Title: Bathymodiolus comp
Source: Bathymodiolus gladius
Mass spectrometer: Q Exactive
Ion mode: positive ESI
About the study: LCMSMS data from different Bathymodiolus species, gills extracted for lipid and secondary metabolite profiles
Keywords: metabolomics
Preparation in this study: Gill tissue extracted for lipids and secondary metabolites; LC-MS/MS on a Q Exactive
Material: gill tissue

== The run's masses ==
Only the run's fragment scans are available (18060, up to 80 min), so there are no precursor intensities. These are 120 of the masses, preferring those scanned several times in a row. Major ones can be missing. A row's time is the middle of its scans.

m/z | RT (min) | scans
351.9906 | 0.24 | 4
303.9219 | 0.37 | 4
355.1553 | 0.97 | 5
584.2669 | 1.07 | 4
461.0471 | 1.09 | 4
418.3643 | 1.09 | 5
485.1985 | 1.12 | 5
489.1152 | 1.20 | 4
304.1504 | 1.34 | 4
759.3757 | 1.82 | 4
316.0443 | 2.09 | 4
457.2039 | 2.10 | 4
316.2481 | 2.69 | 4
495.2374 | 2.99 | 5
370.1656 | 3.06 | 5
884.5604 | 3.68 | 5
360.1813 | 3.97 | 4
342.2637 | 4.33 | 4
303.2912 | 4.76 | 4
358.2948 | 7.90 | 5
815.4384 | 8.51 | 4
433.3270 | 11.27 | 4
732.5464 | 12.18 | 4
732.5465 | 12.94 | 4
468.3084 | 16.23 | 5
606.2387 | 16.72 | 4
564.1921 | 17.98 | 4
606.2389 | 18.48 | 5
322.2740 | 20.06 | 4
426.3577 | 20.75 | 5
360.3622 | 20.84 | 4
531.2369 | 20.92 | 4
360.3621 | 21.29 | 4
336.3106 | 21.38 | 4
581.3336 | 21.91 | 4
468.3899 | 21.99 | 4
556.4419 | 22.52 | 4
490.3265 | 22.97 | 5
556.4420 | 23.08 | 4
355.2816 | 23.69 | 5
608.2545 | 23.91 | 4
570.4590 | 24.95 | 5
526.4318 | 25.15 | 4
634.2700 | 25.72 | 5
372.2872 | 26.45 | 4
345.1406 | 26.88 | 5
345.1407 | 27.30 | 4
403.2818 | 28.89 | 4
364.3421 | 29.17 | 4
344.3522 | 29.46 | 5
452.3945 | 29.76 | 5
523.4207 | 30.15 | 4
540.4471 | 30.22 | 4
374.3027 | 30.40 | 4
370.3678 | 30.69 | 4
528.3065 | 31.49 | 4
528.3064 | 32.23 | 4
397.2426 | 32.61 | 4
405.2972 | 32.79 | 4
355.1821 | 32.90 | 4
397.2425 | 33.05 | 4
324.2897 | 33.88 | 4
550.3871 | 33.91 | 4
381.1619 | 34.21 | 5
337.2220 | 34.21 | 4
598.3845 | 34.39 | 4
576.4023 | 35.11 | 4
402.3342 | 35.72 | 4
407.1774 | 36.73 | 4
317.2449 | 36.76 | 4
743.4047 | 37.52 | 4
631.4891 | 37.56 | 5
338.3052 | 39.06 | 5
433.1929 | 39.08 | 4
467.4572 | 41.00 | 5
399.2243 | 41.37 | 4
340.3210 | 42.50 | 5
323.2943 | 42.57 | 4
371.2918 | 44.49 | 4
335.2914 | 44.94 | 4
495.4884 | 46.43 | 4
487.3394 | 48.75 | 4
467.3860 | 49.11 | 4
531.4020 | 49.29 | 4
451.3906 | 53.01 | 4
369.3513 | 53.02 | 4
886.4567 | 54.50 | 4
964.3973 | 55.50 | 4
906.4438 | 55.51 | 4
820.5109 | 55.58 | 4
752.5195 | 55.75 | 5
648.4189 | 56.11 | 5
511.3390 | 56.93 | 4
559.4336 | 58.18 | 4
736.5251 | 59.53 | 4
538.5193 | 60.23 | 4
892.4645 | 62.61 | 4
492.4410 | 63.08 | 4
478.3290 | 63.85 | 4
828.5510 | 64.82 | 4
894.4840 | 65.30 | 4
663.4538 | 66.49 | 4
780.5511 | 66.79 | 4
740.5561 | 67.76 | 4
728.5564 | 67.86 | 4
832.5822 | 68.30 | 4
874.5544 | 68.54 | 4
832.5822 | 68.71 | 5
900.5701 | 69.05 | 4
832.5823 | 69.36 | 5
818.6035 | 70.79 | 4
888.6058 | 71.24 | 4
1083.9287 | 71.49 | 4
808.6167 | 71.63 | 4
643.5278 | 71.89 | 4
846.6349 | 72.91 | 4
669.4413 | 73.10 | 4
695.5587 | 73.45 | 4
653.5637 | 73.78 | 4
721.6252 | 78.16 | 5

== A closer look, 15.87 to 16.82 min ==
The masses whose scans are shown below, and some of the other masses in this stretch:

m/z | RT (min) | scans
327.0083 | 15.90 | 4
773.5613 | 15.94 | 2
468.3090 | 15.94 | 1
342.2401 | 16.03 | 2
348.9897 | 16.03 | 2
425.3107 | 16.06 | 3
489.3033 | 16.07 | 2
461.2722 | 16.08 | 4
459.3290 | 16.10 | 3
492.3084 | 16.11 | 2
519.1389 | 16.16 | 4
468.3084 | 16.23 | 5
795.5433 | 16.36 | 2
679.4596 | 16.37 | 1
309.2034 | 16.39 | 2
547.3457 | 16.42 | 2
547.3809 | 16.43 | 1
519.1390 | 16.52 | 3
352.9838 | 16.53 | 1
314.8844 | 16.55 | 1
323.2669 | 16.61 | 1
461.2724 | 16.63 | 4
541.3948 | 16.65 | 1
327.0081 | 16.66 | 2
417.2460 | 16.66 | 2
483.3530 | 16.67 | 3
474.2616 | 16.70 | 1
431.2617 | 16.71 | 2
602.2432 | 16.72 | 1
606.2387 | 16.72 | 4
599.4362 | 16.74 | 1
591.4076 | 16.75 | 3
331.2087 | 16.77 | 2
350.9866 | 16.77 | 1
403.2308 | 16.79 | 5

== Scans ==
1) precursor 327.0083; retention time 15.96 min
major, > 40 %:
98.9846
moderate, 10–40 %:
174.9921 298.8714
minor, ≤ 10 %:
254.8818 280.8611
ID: Best ion formula, uncertain: C9H19Cl3O4P+.

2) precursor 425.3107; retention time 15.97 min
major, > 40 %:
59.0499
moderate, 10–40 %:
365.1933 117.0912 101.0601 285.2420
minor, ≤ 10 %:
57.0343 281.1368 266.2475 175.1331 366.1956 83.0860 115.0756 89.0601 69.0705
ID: Assigned ions: 117.0912 C6H13O2+, 101.0601 C5H9O2+, 59.0499 C3H7O+, 57.0343 C3H5O+. Tentatively PPG (7), CC(O)COC(C)COC(C)COC(C)COC(C)COC(C)COC(C)CO (C21H44O8, [M+H]+). Class: Organooxygen compounds.
Structure candidates for C21H44O8 [M+H]+, most likely first:
  PPG (7), CC(O)COC(C)COC(C)COC(C)COC(C)COC(C)COC(C)CO, p=0.70
  other, p=0.30

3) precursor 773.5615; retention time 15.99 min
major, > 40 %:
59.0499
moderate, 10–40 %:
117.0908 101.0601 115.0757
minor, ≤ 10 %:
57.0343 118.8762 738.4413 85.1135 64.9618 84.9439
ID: Fragment formulas: 117.0908 C6H13O2+, 115.0757 C6H11O2+, 101.0601 C5H9O2+, 59.0499 C3H7O+, 57.0343 C3H5O+. [M+H]+ of C39H80O14, probably CC(O)COC(C)COC(C)COC(C)COC(C)COC(C)COC(C)COC(C)COC(C)COC(C)COC(C)COC(C)COC(C)CO. Class: Organooxygen compounds.
Structure candidates for C39H80O14 [M+H]+, most likely first:
  CC(O)COC(C)COC(C)COC(C)COC(C)COC(C)COC(C)COC(C)COC(C)COC(C)COC(C)COC(C)COC(C)CO, p=0.77
  other, p=0.23

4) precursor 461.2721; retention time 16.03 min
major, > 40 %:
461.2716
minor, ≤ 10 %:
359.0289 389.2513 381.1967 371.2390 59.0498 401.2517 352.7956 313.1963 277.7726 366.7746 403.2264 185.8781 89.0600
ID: Reads as siloxane background ion. A better scan would help confirm this.

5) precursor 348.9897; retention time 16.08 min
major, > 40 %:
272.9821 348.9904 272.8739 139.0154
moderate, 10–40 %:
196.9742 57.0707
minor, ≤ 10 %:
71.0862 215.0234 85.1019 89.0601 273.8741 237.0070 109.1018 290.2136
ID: Assigned ions: 272.9821 C6H13Cl2NaO4P+, 85.1019 C6H13+, 71.0862 C5H11+, 57.0707 C4H9+. Likely Tris(1-chloro-2-propyl)phosphate, CC(CCl)OP(=O)(OC(C)CCl)OC(C)CCl or a close isomer (C9H18Cl3O4P, [M+Na]+). Class: Organic phosphoric acids and derivatives.
Structure candidates for C9H18Cl3O4P [M+Na]+, most likely first:
  Tris(1-chloro-2-propyl)phosphate, CC(CCl)OP(=O)(OC(C)CCl)OC(C)CCl, p=0.47
  Tris(3-chloropropyl) phosphate, O=P(OCCCCl)(OCCCCl)OCCCCl, p=0.09
  Tris(2-chloropropyl) phosphate, CC(Cl)COP(=O)(OCC(C)Cl)OCC(C)Cl, p=0.06
  bis(1-chloropropan-2-yl) 2-chloropropyl phosphate, CC(Cl)COP(=O)(OC(C)CCl)OC(C)CCl, p=0.05
  other, p=0.33

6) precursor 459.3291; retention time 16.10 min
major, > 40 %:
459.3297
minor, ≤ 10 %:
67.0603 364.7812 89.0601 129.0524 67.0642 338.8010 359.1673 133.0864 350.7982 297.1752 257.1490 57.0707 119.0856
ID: Best ion formula, uncertain: C23H48NaO7+. A better scan would help confirm this.

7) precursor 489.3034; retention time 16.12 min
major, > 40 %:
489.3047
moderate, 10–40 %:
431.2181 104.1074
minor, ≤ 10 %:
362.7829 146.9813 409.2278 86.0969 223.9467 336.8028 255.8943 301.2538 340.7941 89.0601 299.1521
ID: Ion formula C23H46NaO9+; adduct and structure open. Another ion of the same compound would help confirm this.

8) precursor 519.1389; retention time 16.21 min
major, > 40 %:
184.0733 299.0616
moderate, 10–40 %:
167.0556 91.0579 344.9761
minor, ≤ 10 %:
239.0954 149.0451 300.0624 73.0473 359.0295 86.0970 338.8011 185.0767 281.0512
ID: Reads as metal adduct ion.

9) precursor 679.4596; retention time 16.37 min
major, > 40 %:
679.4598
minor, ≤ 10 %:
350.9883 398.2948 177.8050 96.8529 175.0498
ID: Best ion formula, uncertain: C33H68NaO12+. Another ion of the same compound would help confirm this.

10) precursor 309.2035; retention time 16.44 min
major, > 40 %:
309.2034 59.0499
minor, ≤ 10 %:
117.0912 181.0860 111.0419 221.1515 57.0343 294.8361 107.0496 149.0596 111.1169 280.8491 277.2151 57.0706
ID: Fragment formulas: 117.0912 C6H13O2+, 111.0419 C4H8NaO2+, 59.0499 C3H7O+. Tentatively 2,2,4-Trimethyl-1,3-pentadienol diisobutyrate, CC(C)C(=O)OCC(C)(C)C(OC(=O)C(C)C)C(C)C (C16H30O4, [M+Na]+).
Structure candidates for C16H30O4 [M+Na]+, most likely first:
  2,2,4-Trimethyl-1,3-pentadienol diisobutyrate, CC(C)C(=O)OCC(C)(C)C(OC(=O)C(C)C)C(C)C, p=0.52
  other, p=0.48

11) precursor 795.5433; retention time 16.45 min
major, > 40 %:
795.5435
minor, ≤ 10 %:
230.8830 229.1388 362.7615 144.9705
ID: Best ion formula, uncertain: C39H80NaO14+. Another ion of the same compound would help confirm this.

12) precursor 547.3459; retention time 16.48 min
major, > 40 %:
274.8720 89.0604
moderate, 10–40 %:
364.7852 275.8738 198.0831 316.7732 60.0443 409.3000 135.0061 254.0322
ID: Ion formula C26H52NaO10+; adduct and structure open. Another ion of the same compound would help confirm this.

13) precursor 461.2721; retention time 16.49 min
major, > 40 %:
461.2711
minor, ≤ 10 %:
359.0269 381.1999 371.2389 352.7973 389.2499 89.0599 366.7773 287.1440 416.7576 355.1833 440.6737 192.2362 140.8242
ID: Reads as siloxane background ion. A better scan would help confirm this.

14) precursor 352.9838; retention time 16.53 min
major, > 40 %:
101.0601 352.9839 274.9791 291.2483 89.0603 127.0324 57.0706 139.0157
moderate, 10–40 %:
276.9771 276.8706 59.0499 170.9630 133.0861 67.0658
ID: By mass alone: 133.0861 C6H13O3+, 101.0601 C5H9O2+, 89.0603 C4H9O2+. Possible markers: 133.0861 (polyethylene glycol unit), 89.0603 (polyethylene glycol unit).

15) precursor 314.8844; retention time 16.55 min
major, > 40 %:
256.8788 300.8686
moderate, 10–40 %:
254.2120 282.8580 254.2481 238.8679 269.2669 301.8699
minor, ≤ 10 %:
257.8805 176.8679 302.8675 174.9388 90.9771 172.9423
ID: Reads as inorganic or metal-containing ion.

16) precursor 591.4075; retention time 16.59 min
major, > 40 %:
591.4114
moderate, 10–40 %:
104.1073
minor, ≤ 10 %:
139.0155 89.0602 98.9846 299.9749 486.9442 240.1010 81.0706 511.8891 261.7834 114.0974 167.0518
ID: By mass alone: 104.1073 C5H14NO+, 89.0602 C4H9O2+. Possible markers: 104.1073 (choline), 89.0602 (polyethylene glycol unit).

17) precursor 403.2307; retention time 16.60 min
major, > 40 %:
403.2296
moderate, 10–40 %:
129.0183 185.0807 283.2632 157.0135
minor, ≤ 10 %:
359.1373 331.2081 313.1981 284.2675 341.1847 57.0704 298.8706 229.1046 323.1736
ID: By mass alone: 157.0135 C6H5O5+, 57.0704 C4H9+.

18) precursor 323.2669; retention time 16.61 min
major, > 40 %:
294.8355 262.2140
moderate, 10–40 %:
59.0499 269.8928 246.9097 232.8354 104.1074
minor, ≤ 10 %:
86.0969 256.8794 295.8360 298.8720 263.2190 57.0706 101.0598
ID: By mass alone: 104.1074 C5H14NO+, 101.0598 C5H9O2+, 86.0969 C5H12N+.

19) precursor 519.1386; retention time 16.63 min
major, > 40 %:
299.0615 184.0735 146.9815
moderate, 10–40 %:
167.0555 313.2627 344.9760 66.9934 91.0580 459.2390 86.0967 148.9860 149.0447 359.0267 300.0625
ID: Reads as metal adduct ion.

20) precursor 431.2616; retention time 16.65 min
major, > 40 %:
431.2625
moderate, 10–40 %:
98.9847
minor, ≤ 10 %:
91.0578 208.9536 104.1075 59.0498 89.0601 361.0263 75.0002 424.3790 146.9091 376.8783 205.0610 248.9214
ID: Ion C20H40NaO8+, likely [M+Na]+ of C20H40O8; structure open. Class: Carboxylic acids and derivatives. Another ion of the same compound would help confirm this.

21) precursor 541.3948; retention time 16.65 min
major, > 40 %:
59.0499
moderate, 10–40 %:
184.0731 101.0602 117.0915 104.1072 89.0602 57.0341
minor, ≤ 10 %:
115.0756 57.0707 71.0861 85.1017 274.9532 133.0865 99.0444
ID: By mass alone: 117.0915 C6H13O2+, 104.1072 C5H14NO+, 101.0602 C5H9O2+, 89.0602 C4H9O2+, 57.0341 C3H5O+.

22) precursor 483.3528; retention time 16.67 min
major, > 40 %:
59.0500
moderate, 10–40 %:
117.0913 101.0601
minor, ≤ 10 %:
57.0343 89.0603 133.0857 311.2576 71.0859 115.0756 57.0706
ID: Assigned product ions: 117.0913 C6H13O2+, 101.0601 C5H9O2+, 59.0500 C3H7O+. Tentatively PPG (8), CC(O)COC(C)COC(C)COC(C)COC(C)COC(C)COC(C)COC(C)CO (C24H50O9, [M+H]+). Class: Organooxygen compounds.
Structure candidates for C24H50O9 [M+H]+, most likely first:
  PPG (8), CC(O)COC(C)COC(C)COC(C)COC(C)COC(C)COC(C)COC(C)CO, p=0.58
  other, p=0.42

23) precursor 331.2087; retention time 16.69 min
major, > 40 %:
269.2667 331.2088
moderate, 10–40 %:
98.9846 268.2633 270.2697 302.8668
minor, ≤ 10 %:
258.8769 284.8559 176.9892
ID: Ion formula C15H32NaO6+; adduct and structure open. Another ion of the same compound would help confirm this. Some main peaks are unassigned, so the spectrum may be mixed.

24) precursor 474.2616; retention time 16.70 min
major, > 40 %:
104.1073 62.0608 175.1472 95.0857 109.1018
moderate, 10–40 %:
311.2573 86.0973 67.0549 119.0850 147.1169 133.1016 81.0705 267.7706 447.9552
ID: Probably LPE 18:4, C23H40NO7P, as [M+H]+. A better scan would help confirm this.

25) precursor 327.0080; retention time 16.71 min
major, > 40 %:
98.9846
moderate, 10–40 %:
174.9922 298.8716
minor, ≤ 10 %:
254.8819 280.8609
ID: Best ion formula, uncertain: C9H19Cl3O4P+. Class: Organic phosphoric acids and derivatives.
Structure candidates for C9H18Cl3O4P [M+H]+, most likely first:
  Tris(1-chloro-2-propyl)phosphate, CC(CCl)OP(=O)(OC(C)CCl)OC(C)CCl, p=0.22
  other, p=0.78

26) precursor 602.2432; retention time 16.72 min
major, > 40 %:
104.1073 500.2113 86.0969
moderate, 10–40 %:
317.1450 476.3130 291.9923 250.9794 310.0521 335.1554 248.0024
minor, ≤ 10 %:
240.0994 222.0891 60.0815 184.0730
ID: By mass alone: 104.1073 C5H14NO+, 86.0969 C5H12N+. Possible markers: 104.1073 (choline).

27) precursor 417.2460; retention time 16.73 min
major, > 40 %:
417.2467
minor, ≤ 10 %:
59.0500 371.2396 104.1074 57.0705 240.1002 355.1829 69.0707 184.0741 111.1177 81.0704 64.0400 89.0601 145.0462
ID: By mass alone: 104.1074 C5H14NO+, 89.0601 C4H9O2+, 81.0704 C6H9+, 57.0705 C4H9+. Possible markers: 104.1074 (choline), 89.0601 (polyethylene glycol unit).

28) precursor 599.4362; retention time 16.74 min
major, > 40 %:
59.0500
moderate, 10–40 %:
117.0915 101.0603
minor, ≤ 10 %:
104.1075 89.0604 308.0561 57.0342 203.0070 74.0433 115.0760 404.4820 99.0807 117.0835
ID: Assigned product ions: 117.0915 C6H13O2+, 101.0603 C5H9O2+, 59.0500 C3H7O+. Tentatively CC(O)COC(C)COC(C)COC(C)COC(C)COCC(C)OCC(C)OCC(C)OCC(C)OCC(C)O or a related isomer (C30H62O11, [M+H]+). Class: Organooxygen compounds.

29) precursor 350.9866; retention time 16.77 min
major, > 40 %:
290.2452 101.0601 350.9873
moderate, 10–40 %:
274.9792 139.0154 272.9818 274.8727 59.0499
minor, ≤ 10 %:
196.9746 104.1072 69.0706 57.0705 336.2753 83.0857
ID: Best ion formula, uncertain: C9H18Cl3NaO4P+. The selected precursor is its M+2 isotope peak.

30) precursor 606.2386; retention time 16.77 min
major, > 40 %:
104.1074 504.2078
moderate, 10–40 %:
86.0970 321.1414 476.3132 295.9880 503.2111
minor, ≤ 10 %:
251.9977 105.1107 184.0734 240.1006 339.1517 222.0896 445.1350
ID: By mass alone: 104.1074 C5H14NO+, 86.0970 C5H12N+. Possible markers: 104.1074 (choline).

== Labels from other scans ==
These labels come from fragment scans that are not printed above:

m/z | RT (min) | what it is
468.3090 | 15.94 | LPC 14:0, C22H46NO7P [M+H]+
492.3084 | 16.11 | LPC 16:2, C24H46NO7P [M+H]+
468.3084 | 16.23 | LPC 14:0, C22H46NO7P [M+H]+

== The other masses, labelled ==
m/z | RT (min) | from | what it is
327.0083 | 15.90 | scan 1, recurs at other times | tentatively C9H19Cl3O4P+ (perhaps background, or a peak's tail)
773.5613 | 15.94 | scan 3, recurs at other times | likely CC(O)COC(C)COC(C)COC(C)COC(C)COC(C)COC(C)COC(C)COC(C)COC(C)COC(C)COC(C)COC(C)CO, C39H80O14 [M+H]+, usually a lab contaminant (perhaps background, or a peak's tail)
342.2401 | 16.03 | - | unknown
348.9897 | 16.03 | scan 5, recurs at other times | likely Tris(1-chloro-2-propyl)phosphate or an isomer, C9H18Cl3O4P [M+Na]+, usually a lab contaminant (perhaps background, or a peak's tail)
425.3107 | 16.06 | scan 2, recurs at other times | tentatively PPG (7), C21H44O8 [M+H]+, usually a lab contaminant (perhaps background, or a peak's tail)
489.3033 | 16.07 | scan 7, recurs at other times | probably C23H46NaO9+ (perhaps background, or a peak's tail)
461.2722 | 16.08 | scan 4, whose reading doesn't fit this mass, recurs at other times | unknown (perhaps background, or a peak's tail)
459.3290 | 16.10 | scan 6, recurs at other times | tentatively C23H48NaO7+ (perhaps background, or a peak's tail)
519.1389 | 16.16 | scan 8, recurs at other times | probably a metal adduct ion (perhaps background, or a peak's tail)
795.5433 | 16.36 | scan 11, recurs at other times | tentatively C39H80NaO14+ (perhaps background, or a peak's tail)
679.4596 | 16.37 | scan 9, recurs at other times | tentatively C33H68NaO12+ (perhaps background, or a peak's tail)
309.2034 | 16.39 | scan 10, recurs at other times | tentatively 2,2,4-Trimethyl-1,3-pentadienol diisobutyrate, C16H30O4 [M+Na]+, usually a lab contaminant (perhaps background, or a peak's tail)
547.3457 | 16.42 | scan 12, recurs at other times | probably C26H52NaO10+ (perhaps background, or a peak's tail)
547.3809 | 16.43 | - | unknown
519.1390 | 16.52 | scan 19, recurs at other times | probably a metal adduct ion (perhaps background, or a peak's tail)
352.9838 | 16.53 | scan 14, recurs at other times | unknown (perhaps background, or a peak's tail)
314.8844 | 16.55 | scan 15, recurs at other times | probably an inorganic or metal-containing ion (perhaps background, or a peak's tail)
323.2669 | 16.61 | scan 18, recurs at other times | unknown (perhaps background, or a peak's tail)
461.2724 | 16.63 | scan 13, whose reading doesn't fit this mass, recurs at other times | unknown (perhaps background, or a peak's tail)
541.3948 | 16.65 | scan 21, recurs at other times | unknown (perhaps background, or a peak's tail)
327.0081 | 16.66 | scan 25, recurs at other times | tentatively C9H19Cl3O4P+ (perhaps background, or a peak's tail)
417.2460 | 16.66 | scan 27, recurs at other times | unknown (perhaps background, or a peak's tail)
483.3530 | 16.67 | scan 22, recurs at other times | tentatively PPG (8), C24H50O9 [M+H]+, usually a lab contaminant (perhaps background, or a peak's tail)
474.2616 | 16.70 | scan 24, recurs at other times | likely LPE 18:4, C23H40NO7P [M+H]+ (perhaps background, or a peak's tail)
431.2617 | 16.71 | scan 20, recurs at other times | probably C20H40O8 [M+Na]+ (perhaps background, or a peak's tail)
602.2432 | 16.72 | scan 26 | unknown
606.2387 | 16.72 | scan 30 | unknown
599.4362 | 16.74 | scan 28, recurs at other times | tentatively CC(O)COC(C)COC(C)COC(C)COC(C)COCC(C)OCC(C)OCC(C)OCC(C)OCC(C)O or an isomer, C30H62O11 [M+H]+, usually a lab contaminant (perhaps background, or a peak's tail)
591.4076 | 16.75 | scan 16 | unknown
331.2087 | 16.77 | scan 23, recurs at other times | probably C15H32NaO6+ (the spectrum may be mixed) (perhaps background, or a peak's tail)
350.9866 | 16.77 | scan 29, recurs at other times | perhaps an isotope peak of C9H18Cl3NaO4P+ (perhaps background, or a peak's tail)
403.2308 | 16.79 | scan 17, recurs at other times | unknown (perhaps background, or a peak's tail)